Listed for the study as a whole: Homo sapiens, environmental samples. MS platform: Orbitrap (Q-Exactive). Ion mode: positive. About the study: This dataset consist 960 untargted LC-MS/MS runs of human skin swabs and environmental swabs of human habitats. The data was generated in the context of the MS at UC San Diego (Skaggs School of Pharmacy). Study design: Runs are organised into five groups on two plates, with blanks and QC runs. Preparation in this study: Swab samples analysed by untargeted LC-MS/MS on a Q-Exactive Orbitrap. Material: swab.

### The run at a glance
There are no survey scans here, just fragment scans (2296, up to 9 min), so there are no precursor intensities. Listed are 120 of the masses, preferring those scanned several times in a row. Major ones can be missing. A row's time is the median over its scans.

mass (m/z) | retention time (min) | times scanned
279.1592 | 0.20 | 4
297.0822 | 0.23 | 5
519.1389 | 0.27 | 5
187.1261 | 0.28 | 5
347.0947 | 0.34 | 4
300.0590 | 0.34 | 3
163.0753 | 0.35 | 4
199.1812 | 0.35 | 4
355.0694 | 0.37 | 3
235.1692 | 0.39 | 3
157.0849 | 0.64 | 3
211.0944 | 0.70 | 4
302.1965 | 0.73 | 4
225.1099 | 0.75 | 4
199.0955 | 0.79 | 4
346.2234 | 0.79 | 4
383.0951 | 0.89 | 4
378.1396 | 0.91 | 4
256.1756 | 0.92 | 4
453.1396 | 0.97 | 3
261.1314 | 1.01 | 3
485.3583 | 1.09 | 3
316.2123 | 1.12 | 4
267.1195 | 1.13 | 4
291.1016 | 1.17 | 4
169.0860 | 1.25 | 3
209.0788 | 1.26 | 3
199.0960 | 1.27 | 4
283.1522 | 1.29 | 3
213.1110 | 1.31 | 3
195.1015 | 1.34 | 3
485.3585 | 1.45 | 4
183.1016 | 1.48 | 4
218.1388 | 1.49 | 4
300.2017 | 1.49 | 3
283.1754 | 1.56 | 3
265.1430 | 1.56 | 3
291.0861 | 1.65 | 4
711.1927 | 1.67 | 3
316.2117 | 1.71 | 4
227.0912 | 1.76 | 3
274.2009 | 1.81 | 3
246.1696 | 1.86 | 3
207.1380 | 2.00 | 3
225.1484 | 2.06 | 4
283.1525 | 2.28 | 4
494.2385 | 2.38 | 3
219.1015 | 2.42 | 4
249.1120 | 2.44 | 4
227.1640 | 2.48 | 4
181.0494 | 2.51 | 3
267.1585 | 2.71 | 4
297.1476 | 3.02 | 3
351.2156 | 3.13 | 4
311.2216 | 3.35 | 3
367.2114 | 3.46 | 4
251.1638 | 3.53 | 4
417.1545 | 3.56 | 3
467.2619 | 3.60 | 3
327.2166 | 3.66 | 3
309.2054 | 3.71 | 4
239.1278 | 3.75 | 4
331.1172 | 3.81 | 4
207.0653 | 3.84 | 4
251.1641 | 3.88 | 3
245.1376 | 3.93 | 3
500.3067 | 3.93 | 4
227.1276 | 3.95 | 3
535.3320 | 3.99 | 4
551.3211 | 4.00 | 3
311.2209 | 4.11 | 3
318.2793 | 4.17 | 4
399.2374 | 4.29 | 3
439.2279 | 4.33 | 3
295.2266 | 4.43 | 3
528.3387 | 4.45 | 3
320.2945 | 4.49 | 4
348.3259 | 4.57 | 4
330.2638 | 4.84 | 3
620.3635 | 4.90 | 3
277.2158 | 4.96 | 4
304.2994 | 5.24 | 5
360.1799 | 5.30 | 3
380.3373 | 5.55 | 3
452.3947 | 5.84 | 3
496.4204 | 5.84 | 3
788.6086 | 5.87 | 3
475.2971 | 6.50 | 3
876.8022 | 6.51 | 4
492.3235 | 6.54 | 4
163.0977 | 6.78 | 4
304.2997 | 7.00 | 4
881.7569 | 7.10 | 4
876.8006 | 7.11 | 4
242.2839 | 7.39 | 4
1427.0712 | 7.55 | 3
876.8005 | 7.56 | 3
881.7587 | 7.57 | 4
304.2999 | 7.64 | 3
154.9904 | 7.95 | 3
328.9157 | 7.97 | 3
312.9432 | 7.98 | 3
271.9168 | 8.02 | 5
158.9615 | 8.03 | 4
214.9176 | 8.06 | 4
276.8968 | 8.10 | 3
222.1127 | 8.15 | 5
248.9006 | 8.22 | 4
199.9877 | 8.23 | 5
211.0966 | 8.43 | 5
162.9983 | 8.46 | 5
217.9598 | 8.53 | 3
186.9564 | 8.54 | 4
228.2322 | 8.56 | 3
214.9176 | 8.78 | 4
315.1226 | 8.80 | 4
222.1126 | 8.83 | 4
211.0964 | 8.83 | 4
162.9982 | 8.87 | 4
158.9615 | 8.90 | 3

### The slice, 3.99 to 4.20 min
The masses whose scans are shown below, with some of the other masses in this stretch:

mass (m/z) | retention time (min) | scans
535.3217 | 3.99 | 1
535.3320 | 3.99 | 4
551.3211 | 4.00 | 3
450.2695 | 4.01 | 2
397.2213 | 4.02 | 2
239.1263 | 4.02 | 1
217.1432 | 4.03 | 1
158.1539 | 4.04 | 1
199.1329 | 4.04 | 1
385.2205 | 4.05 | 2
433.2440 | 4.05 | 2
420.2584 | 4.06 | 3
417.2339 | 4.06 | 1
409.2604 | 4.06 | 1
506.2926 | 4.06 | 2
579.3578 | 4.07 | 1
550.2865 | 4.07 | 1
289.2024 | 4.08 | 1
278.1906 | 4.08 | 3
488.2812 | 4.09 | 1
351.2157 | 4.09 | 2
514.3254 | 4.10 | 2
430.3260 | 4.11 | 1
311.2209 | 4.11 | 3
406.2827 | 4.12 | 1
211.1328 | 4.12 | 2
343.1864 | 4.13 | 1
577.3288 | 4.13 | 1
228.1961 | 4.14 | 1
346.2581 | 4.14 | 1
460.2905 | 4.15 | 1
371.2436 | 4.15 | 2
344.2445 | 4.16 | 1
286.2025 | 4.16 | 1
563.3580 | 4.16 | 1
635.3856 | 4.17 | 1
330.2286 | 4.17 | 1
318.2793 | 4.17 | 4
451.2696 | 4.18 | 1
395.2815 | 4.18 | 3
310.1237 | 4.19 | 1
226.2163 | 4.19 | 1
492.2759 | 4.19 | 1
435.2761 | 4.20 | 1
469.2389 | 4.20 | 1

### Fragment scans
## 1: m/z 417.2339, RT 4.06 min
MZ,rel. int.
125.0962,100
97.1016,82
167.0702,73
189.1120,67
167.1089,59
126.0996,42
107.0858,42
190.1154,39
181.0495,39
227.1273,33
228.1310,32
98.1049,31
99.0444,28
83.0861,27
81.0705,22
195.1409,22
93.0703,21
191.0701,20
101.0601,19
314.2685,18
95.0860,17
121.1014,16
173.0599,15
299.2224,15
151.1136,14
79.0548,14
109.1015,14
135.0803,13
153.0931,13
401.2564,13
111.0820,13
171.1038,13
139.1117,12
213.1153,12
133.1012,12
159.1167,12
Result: By mass alone: 159.1167 C12H15+, 133.1012 C10H13+, 121.1014 C9H13+, 109.1015 C8H13+, 107.0858 C8H11+, 101.0601 C5H9O2+, 99.0444 C5H7O2+, 97.1016 C7H13+, 95.0860 C7H11+, 93.0703 C7H9+, 83.0861 C6H11+, 81.0705 C6H9+, 79.0548 C6H7+.

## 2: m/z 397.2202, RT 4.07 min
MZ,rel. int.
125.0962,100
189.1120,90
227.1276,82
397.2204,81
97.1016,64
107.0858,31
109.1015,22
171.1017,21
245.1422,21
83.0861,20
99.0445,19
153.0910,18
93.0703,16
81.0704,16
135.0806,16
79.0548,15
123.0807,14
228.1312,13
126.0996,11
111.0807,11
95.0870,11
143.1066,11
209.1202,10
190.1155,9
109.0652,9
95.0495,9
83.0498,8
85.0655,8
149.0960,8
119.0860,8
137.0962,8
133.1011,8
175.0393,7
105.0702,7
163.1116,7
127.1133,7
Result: Best ion formula, uncertain: C19H34NaO7+. The call may need more than this one scan.
Peak assignments:
  m/z 397.2204 precursor
  m/z 227.1276 C12H19O4+
  m/z 189.1120 C9H17O4+
  m/z 175.0393 C10H7O3+
  m/z 171.1017 C9H15O3+
  m/z 163.1116 C11H15O+
  m/z 153.0910 C9H13O2+
  m/z 149.0960 C10H13O+
  m/z 143.1066 C8H15O2+
  m/z 137.0962 C9H13O+
  m/z 135.0806 C9H11O+
  m/z 133.1011 C10H13+
  m/z 125.0962 C8H13O+
  m/z 123.0807 C8H11O+
  m/z 119.0860 C9H11+
  m/z 111.0807 C7H11O+
  m/z 109.1015 C8H13+
  m/z 109.0652 C7H9O+
  m/z 107.0858 C8H11+
  m/z 105.0702 C8H9+
  m/z 99.0445 C5H7O2+
  m/z 97.1016 C7H13+
  m/z 95.0495 C6H7O+
  m/z 93.0703 C7H9+
  m/z 85.0655 C5H9O+
  m/z 83.0861 C6H11+
  m/z 83.0498 C5H7O+
  m/z 81.0704 C6H9+
  m/z 79.0548 C6H7+

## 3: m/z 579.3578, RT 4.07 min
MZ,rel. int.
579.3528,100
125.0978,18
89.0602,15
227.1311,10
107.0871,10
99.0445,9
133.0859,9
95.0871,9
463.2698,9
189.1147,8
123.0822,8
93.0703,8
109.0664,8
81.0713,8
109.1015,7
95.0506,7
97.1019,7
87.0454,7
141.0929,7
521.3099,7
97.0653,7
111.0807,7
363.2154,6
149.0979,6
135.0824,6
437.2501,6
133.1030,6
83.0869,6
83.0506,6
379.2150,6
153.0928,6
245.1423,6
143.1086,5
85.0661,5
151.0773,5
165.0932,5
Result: By mass alone: 111.0807 C7H11O+, 109.1015 C8H13+, 99.0445 C5H7O2+, 97.1019 C7H13+, 97.0653 C6H9O+, 93.0703 C7H9+, 89.0602 C4H9O2+. Often a marker: 89.0602 (polyethylene glycol unit); isomers are possible.

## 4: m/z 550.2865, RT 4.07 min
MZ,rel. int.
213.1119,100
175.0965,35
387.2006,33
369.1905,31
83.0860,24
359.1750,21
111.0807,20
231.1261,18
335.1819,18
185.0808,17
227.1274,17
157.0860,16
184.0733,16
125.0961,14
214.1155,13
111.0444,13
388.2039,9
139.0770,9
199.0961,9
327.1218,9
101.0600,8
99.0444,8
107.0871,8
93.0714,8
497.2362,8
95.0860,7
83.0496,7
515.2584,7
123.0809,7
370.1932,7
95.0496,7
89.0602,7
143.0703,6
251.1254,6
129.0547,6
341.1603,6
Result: By mass alone: 123.0809 C8H11O+, 111.0807 C7H11O+, 111.0444 C6H7O2+, 101.0600 C5H9O2+, 99.0444 C5H7O2+, 95.0860 C7H11+, 95.0496 C6H7O+, 89.0602 C4H9O2+, 83.0860 C6H11+, 83.0496 C5H7O+.

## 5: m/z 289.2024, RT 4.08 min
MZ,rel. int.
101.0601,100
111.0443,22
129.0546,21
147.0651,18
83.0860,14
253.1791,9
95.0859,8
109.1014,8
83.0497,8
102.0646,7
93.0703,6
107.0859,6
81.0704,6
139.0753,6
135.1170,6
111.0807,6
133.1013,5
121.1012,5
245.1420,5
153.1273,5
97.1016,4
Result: [M+H]+ of C15H28O5; a weak lead is 6-(9-hydroxynonoxy)-6-oxohexanoic acid, O=C(O)CCCCC(=O)OCCCCCCCCCO or something close to it.
Chance of each structure for C15H28O5 [M+H]+:
  6-(9-hydroxynonoxy)-6-oxohexanoic acid, O=C(O)CCCCC(=O)OCCCCCCCCCO: 0.37
  not listed: 0.63
Peak assignments:
  m/z 253.1791 C15H25O3+ (loss of 2 H2O)
  m/z 153.1273 C10H17O+
  m/z 147.0651 C6H11O4+
  m/z 139.0753 C8H11O2+
  m/z 135.1170 C10H15+
  m/z 133.1013 C10H13+
  m/z 129.0546 C6H9O3+
  m/z 121.1012 C9H13+
  m/z 111.0807 C7H11O+
  m/z 111.0443 C6H7O2+
  m/z 109.1014 C8H13+
  m/z 107.0859 C8H11+
  m/z 101.0601 C5H9O2+
  m/z 97.1016 C7H13+
  m/z 95.0859 C7H11+
  m/z 93.0703 C7H9+
  m/z 83.0860 C6H11+
  m/z 83.0497 C5H7O+
  m/z 81.0704 C6H9+

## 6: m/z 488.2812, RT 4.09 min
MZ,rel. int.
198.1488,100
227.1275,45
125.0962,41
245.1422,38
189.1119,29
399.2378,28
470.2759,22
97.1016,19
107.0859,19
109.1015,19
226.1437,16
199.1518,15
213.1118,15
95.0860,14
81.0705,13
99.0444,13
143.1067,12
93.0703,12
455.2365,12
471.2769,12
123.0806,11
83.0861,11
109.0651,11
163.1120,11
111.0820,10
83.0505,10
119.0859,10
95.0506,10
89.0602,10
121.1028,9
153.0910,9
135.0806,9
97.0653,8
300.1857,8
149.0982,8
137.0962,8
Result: By mass alone: 163.1120 C11H15O+, 123.0806 C8H11O+, 119.0859 C9H11+, 109.1015 C8H13+, 109.0651 C7H9O+, 107.0859 C8H11+, 99.0444 C5H7O2+, 97.1016 C7H13+, 97.0653 C6H9O+, 95.0860 C7H11+, 93.0703 C7H9+, 89.0602 C4H9O2+, 83.0861 C6H11+, 81.0705 C6H9+.

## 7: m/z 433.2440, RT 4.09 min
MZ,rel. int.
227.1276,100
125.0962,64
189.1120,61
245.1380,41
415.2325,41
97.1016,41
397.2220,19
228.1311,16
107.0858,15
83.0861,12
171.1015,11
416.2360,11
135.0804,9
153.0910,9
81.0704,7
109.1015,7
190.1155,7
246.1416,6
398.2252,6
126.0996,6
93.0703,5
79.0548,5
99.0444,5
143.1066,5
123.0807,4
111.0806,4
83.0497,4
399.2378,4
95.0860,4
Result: Probably not a sample metabolite as such: magnesium adduct ion, MgC18H39N3O5S+.

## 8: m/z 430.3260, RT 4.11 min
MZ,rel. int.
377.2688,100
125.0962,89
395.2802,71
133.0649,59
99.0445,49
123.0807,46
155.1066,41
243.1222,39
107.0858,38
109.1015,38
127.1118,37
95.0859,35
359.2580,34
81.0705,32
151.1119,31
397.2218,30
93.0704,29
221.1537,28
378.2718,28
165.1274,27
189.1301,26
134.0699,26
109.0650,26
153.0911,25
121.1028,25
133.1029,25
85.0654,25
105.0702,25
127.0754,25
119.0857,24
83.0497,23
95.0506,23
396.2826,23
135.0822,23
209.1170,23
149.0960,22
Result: By mass alone: 123.0807 C8H11O+, 119.0857 C9H11+, 109.1015 C8H13+, 109.0650 C7H9O+, 107.0858 C8H11+, 105.0702 C8H9+, 99.0445 C5H7O2+, 95.0859 C7H11+, 93.0704 C7H9+, 85.0654 C5H9O+, 83.0497 C5H7O+, 81.0705 C6H9+.

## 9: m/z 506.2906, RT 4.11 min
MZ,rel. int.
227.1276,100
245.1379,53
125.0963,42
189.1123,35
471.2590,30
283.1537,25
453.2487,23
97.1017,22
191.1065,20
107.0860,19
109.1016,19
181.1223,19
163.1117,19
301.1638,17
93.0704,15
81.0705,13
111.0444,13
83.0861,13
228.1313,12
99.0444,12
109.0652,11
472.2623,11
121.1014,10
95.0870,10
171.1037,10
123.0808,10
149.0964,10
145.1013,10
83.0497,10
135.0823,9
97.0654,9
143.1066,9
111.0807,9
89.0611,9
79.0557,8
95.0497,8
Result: Formula candidates: C28H44NO5S+ 0.25. By mass alone: 149.0964 C10H13O+, 145.1013 C11H13+, 125.0963 C8H13O+, 123.0808 C8H11O+, 121.1014 C9H13+, 111.0807 C7H11O+, 111.0444 C6H7O2+, 109.1016 C8H13+, 109.0652 C7H9O+, 107.0860 C8H11+, 99.0444 C5H7O2+, 97.1017 C7H13+, 97.0654 C6H9O+, 95.0497 C6H7O+, 93.0704 C7H9+, 83.0861 C6H11+, 83.0497 C5H7O+, 81.0705 C6H9+.

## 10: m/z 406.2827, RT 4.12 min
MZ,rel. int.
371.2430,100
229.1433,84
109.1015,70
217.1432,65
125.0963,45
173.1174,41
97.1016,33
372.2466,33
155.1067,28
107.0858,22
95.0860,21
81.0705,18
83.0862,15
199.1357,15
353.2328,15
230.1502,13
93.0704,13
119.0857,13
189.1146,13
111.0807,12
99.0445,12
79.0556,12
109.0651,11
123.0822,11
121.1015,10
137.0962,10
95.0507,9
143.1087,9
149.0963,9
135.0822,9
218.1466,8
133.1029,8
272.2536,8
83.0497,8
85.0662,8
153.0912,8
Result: By mass alone: 149.0963 C10H13O+, 125.0963 C8H13O+, 121.1015 C9H13+, 119.0857 C9H11+, 111.0807 C7H11O+, 109.1015 C8H13+, 109.0651 C7H9O+, 107.0858 C8H11+, 99.0445 C5H7O2+, 97.1016 C7H13+, 95.0860 C7H11+, 93.0704 C7H9+, 83.0862 C6H11+, 83.0497 C5H7O+, 81.0705 C6H9+.

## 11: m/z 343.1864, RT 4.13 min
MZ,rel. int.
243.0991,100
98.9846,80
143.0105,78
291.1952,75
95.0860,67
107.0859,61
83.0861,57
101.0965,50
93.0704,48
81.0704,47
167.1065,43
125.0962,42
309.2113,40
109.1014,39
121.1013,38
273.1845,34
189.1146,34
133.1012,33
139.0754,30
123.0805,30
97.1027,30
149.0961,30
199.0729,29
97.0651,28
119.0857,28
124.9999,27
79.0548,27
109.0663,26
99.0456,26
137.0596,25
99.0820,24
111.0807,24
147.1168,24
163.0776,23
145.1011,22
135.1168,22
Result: Ion C14H32O7P+, likely [M+H]+ of C14H31O7P; structure open. This ion alone may not settle the call.
Peak assignments:
  m/z 243.0991 C8H20O6P+
  m/z 199.0729 C6H16O5P+
  m/z 167.1065 C10H15O2+
  m/z 149.0961 C10H13O+
  m/z 147.1168 C11H15+
  m/z 145.1011 C11H13+
  m/z 143.0105 C2H8O5P+
  m/z 139.0754 C8H11O2+
  m/z 137.0596 C8H9O2+
  m/z 135.1168 C10H15+
  m/z 133.1012 C10H13+
  m/z 125.0962 C8H13O+
  m/z 124.9999 C2H6O4P+
  m/z 123.0805 C8H11O+
  m/z 121.1013 C9H13+
  m/z 119.0857 C9H11+
  m/z 111.0807 C7H11O+
  m/z 109.1014 C8H13+
  m/z 107.0859 C8H11+
  m/z 101.0965 C6H13O+
  m/z 98.9846 H4O4P+
  m/z 97.0651 C6H9O+
  m/z 95.0860 C7H11+
  m/z 93.0704 C7H9+
  m/z 83.0861 C6H11+
  m/z 81.0704 C6H9+
  m/z 79.0548 C6H7+

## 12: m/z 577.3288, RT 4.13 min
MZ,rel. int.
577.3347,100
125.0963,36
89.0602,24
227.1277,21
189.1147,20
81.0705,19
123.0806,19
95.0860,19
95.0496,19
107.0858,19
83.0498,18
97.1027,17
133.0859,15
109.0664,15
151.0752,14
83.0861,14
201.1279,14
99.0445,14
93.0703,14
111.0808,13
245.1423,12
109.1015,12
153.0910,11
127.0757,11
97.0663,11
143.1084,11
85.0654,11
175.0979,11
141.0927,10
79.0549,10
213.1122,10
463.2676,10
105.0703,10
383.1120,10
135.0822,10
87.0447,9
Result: By mass alone: 127.0757 C7H11O2+, 125.0963 C8H13O+, 123.0806 C8H11O+, 111.0808 C7H11O+, 109.1015 C8H13+, 107.0858 C8H11+, 105.0703 C8H9+, 99.0445 C5H7O2+, 95.0860 C7H11+, 95.0496 C6H7O+, 93.0703 C7H9+, 89.0602 C4H9O2+, 87.0447 C4H7O2+, 85.0654 C5H9O+, 83.0861 C6H11+, 83.0498 C5H7O+, 81.0705 C6H9+, 79.0549 C6H7+. Often a marker: 89.0602 (polyethylene glycol unit); isomers are possible.

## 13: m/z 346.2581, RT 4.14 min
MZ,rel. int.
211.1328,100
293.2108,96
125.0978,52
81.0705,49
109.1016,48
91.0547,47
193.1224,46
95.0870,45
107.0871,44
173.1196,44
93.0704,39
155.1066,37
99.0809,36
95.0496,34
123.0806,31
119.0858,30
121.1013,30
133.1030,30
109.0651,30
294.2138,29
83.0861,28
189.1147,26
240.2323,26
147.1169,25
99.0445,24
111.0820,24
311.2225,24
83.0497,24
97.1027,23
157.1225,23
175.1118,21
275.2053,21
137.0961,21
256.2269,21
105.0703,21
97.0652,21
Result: Composition C18H36NO5+; not identified further.
Peak assignments:
  m/z 311.2225 C18H31O4+ (loss of H2O + NH3)
  m/z 293.2108 C18H29O3+ (loss of 2 H2O + NH3)
  m/z 256.2269 C15H30NO2+ (loss of C3H6O3)
  m/z 240.2323 C15H30NO+
  m/z 189.1147 C12H15NO+•
  m/z 175.1118 C12H15O+
  m/z 173.1196 C12H15N+•
  m/z 157.1225 C9H17O2+
  m/z 155.1066 C9H15O2+
  m/z 147.1169 C11H15+
  m/z 137.0961 C9H13O+
  m/z 123.0806 C8H11O+
  m/z 121.1013 C9H13+
  m/z 119.0858 C9H11+
  m/z 109.1016 C8H13+
  m/z 109.0651 C7H9O+
  m/z 105.0703 C8H9+
  m/z 99.0809 C6H11O+
  m/z 99.0445 C5H7O2+
  m/z 97.0652 C6H9O+
  m/z 95.0496 C6H7O+
  m/z 93.0704 C7H9+
  m/z 91.0547 C7H7+
  m/z 83.0861 C6H11+
  m/z 83.0497 C5H7O+
  m/z 81.0705 C6H9+

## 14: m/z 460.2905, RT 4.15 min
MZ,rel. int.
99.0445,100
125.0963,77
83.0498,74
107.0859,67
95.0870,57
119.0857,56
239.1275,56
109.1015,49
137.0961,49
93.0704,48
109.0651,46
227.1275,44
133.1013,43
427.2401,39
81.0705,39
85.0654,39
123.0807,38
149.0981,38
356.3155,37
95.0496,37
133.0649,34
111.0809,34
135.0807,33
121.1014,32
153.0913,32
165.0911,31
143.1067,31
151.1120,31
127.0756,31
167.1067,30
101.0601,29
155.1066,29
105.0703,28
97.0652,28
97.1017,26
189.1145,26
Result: Composition C23H42NO8+; not identified further. This scan alone may not settle the call.
Peak assignments:
  m/z 239.1275 C13H19O4+
  m/z 227.1275 C12H19O4+
  m/z 189.1145 C12H15NO+•
  m/z 167.1067 C10H15O2+
  m/z 165.0911 C10H13O2+
  m/z 155.1066 C9H15O2+
  m/z 153.0913 C9H13O2+
  m/z 151.1120 C10H15O+
  m/z 143.1067 C8H15O2+
  m/z 137.0961 C9H13O+
  m/z 135.0807 C9H11O+
  m/z 133.1013 C10H13+
  m/z 133.0649 C9H9O+
  m/z 127.0756 C7H11O2+
  m/z 125.0963 C8H13O+
  m/z 123.0807 C8H11O+
  m/z 121.1014 C9H13+
  m/z 119.0857 C9H11+
  m/z 111.0809 C7H11O+
  m/z 109.1015 C8H13+
  m/z 109.0651 C7H9O+
  m/z 107.0859 C8H11+
  m/z 105.0703 C8H9+
  m/z 101.0601 C5H9O2+
  m/z 99.0445 C5H7O2+
  m/z 97.1017 C7H13+
  m/z 97.0652 C6H9O+
  m/z 95.0496 C6H7O+
  m/z 93.0704 C7H9+
  m/z 85.0654 C5H9O+
  m/z 83.0498 C5H7O+
  m/z 81.0705 C6H9+

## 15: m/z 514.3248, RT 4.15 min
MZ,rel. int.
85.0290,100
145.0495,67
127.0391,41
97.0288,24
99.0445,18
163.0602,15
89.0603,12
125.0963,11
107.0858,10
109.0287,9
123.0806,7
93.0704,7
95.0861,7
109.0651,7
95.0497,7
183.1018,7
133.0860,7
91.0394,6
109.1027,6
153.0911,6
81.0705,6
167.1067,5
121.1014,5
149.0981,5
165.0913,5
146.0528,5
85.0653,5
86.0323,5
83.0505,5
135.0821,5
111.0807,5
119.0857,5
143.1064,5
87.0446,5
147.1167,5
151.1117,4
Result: Best ion formula, uncertain: C23H48NO11+.
Peak assignments:
  m/z 183.1018 C10H15O3+
  m/z 167.1067 C10H15O2+
  m/z 165.0913 C10H13O2+
  m/z 163.0602 C6H11O5+
  m/z 153.0911 C9H13O2+
  m/z 151.1117 C10H15O+
  m/z 147.1167 C11H15+
  m/z 145.0495 C6H9O4+
  m/z 143.1064 C8H15O2+
  m/z 133.0860 C6H13O3+
  m/z 127.0391 C6H7O3+
  m/z 125.0963 C8H13O+
  m/z 123.0806 C8H11O+
  m/z 121.1014 C9H13+
  m/z 119.0857 C9H11+
  m/z 111.0807 C7H11O+
  m/z 109.0651 C7H9O+
  m/z 109.0287 C6H5O2+
  m/z 107.0858 C8H11+
  m/z 99.0445 C5H7O2+
  m/z 97.0288 C5H5O2+
  m/z 95.0861 C7H11+
  m/z 95.0497 C6H7O+
  m/z 93.0704 C7H9+
  m/z 91.0394 C3H7O3+
  m/z 89.0603 C4H9O2+
  m/z 87.0446 C4H7O2+
  m/z 85.0653 C5H9O+
  m/z 85.0290 C4H5O2+
  m/z 81.0705 C6H9+

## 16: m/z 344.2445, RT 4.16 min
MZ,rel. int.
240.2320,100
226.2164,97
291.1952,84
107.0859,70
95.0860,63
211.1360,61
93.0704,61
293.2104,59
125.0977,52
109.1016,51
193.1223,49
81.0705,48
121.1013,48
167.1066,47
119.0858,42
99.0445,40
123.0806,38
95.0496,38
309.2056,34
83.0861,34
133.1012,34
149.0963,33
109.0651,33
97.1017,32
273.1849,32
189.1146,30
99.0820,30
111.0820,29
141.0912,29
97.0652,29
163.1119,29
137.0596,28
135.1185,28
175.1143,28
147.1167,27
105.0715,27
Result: Best ion formula, uncertain: C18H34NO5+.
Peak assignments:
  m/z 309.2056 C18H29O4+ (loss of H2O + NH3)
  m/z 291.1952 C18H27O3+ (loss of 2 H2O + NH3)
  m/z 273.1849 C18H25O2+
  m/z 240.2320 C15H30NO+
  m/z 226.2164 C14H28NO+
  m/z 211.1360 C15H17N+•
  m/z 189.1146 C12H15NO+•
  m/z 167.1066 C10H15O2+
  m/z 163.1119 C11H15O+
  m/z 149.0963 C10H13O+
  m/z 147.1167 C11H15+
  m/z 141.0912 C8H13O2+
  m/z 137.0596 C8H9O2+
  m/z 133.1012 C10H13+
  m/z 123.0806 C8H11O+
  m/z 121.1013 C9H13+
  m/z 119.0858 C9H11+
  m/z 109.1016 C8H13+
  m/z 109.0651 C7H9O+
  m/z 107.0859 C8H11+
  m/z 99.0445 C5H7O2+
  m/z 97.1017 C7H13+
  m/z 97.0652 C6H9O+
  m/z 95.0860 C7H11+
  m/z 95.0496 C6H7O+
  m/z 93.0704 C7H9+
  m/z 83.0861 C6H11+
  m/z 81.0705 C6H9+

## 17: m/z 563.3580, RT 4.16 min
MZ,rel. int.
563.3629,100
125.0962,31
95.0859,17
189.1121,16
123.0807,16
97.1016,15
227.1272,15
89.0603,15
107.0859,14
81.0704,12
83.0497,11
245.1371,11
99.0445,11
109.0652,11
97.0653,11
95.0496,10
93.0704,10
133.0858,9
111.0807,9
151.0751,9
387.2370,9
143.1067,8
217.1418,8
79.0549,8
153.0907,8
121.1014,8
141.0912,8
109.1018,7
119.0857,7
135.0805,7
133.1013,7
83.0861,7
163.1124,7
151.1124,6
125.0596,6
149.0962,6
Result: Formula candidates: C32H51O8+ 0.83. Under C32H51O8+: assigned product ions: 387.2370 C20H35O7+, 227.1272 C12H19O4+, 189.1121 C9H17O4+, 163.1124 C11H15O+, 153.0907 C9H13O2+, 151.1124 C10H15O+, 151.0751 C9H11O2+, 149.0962 C10H13O+, 143.1067 C8H15O2+, 141.0912 C8H13O2+, 135.0805 C9H11O+, 133.1013 C10H13+, 125.0962 C8H13O+, 125.0596 C7H9O2+, 123.0807 C8H11O+, 121.1014 C9H13+, 119.0857 C9H11+, 111.0807 C7H11O+, 109.1018 C8H13+, 109.0652 C7H9O+, 107.0859 C8H11+, 99.0445 C5H7O2+, 97.1016 C7H13+, 97.0653 C6H9O+, 95.0859 C7H11+, 95.0496 C6H7O+, 93.0704 C7H9+, 83.0861 C6H11+, 83.0497 C5H7O+, 81.0704 C6H9+, 79.0549 C6H7+.

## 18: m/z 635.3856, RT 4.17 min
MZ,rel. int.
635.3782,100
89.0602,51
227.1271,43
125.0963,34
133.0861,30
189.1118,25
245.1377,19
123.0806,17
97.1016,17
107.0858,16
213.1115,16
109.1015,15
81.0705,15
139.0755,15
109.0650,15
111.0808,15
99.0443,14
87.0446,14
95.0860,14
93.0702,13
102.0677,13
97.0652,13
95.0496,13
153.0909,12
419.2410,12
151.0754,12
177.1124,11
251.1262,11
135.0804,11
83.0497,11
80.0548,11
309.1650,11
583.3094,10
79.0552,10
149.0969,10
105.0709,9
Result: Formula candidates: C28H59O15+ 0.17. By mass alone: 149.0969 C10H13O+, 133.0861 C6H13O3+, 125.0963 C8H13O+, 123.0806 C8H11O+, 111.0808 C7H11O+, 109.1015 C8H13+, 109.0650 C7H9O+, 107.0858 C8H11+, 99.0443 C5H7O2+, 97.1016 C7H13+, 97.0652 C6H9O+, 95.0860 C7H11+, 95.0496 C6H7O+, 93.0702 C7H9+, 89.0602 C4H9O2+, 87.0446 C4H7O2+, 83.0497 C5H7O+, 81.0705 C6H9+, 79.0552 C6H7+. Often a marker: 133.0861 (polyethylene glycol unit), 89.0602 (polyethylene glycol unit); isomers are possible.

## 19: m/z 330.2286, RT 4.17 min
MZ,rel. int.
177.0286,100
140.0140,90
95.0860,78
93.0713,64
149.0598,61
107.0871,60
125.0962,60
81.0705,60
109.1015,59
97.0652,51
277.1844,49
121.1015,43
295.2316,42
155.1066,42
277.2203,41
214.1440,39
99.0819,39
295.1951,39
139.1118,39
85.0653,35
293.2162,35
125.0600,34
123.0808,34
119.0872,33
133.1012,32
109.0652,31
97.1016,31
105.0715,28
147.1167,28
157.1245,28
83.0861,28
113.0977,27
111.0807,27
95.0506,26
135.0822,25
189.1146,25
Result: Best ion formula, uncertain: C17H32NO5+. This scan alone may not settle the call.
Peak assignments:
  m/z 214.1440 C11H20NO3+
  m/z 155.1066 C9H15O2+
  m/z 149.0598 C9H9O2+
  m/z 147.1167 C11H15+
  m/z 139.1118 C9H15O+
  m/z 133.1012 C10H13+
  m/z 125.0962 C8H13O+
  m/z 125.0600 C7H9O2+
  m/z 123.0808 C8H11O+
  m/z 121.1015 C9H13+
  m/z 111.0807 C7H11O+
  m/z 109.1015 C8H13+
  m/z 109.0652 C7H9O+
  m/z 97.1016 C7H13+
  m/z 97.0652 C6H9O+
  m/z 95.0860 C7H11+
  m/z 85.0653 C5H9O+
  m/z 83.0861 C6H11+
  m/z 81.0705 C6H9+

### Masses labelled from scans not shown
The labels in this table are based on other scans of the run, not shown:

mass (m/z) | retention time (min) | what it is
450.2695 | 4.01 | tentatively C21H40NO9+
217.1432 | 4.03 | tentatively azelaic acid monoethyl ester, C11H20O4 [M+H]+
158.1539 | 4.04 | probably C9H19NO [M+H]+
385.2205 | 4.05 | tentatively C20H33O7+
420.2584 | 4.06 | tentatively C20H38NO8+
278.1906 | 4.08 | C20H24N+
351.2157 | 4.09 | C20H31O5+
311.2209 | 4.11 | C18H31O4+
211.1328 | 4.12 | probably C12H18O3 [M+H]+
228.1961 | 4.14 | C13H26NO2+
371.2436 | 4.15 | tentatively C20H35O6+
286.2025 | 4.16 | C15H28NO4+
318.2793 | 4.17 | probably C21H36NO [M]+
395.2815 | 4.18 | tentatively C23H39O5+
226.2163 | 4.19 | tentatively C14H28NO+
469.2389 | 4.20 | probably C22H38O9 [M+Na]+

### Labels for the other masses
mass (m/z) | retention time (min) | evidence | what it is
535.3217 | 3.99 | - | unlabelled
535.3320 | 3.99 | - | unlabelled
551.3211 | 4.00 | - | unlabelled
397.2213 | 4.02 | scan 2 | tentatively C19H34NaO7+
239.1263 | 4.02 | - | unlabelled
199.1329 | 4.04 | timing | probably [M+H-H2O]+ of the molecule that gives 217.1432 (tentatively azelaic acid monoethyl ester)
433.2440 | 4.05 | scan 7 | probably a magnesium adduct ion
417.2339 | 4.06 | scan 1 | unlabelled
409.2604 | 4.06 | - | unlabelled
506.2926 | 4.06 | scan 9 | unlabelled
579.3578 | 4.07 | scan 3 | unlabelled
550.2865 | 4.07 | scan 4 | unlabelled
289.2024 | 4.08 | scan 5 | tentatively 6-(9-hydroxynonoxy)-6-oxohexanoic acid or an isomer, C15H28O5 [M+H]+, usually a lab contaminant
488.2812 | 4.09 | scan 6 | unlabelled
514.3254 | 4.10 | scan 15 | tentatively C23H48NO11+
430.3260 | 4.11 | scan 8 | unlabelled
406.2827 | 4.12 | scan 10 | unlabelled
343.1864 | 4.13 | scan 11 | probably C14H31O7P [M+H]+
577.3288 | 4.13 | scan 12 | unlabelled
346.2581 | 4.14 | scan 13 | C18H36NO5+
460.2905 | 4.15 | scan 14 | probably C23H42NO8+
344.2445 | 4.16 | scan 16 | tentatively C18H34NO5+
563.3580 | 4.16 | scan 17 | unlabelled
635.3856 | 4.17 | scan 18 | unlabelled
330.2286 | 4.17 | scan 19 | tentatively C17H32NO5+
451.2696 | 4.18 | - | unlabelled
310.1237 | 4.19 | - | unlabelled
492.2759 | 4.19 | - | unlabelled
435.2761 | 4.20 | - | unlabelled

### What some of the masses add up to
- At 4.03 min, 2 masses probably come from one molecule, tentatively azelaic acid monoethyl ester (C11H20O4): 217.1432 [M+H]+ and 199.1329 [M+H-H2O]+.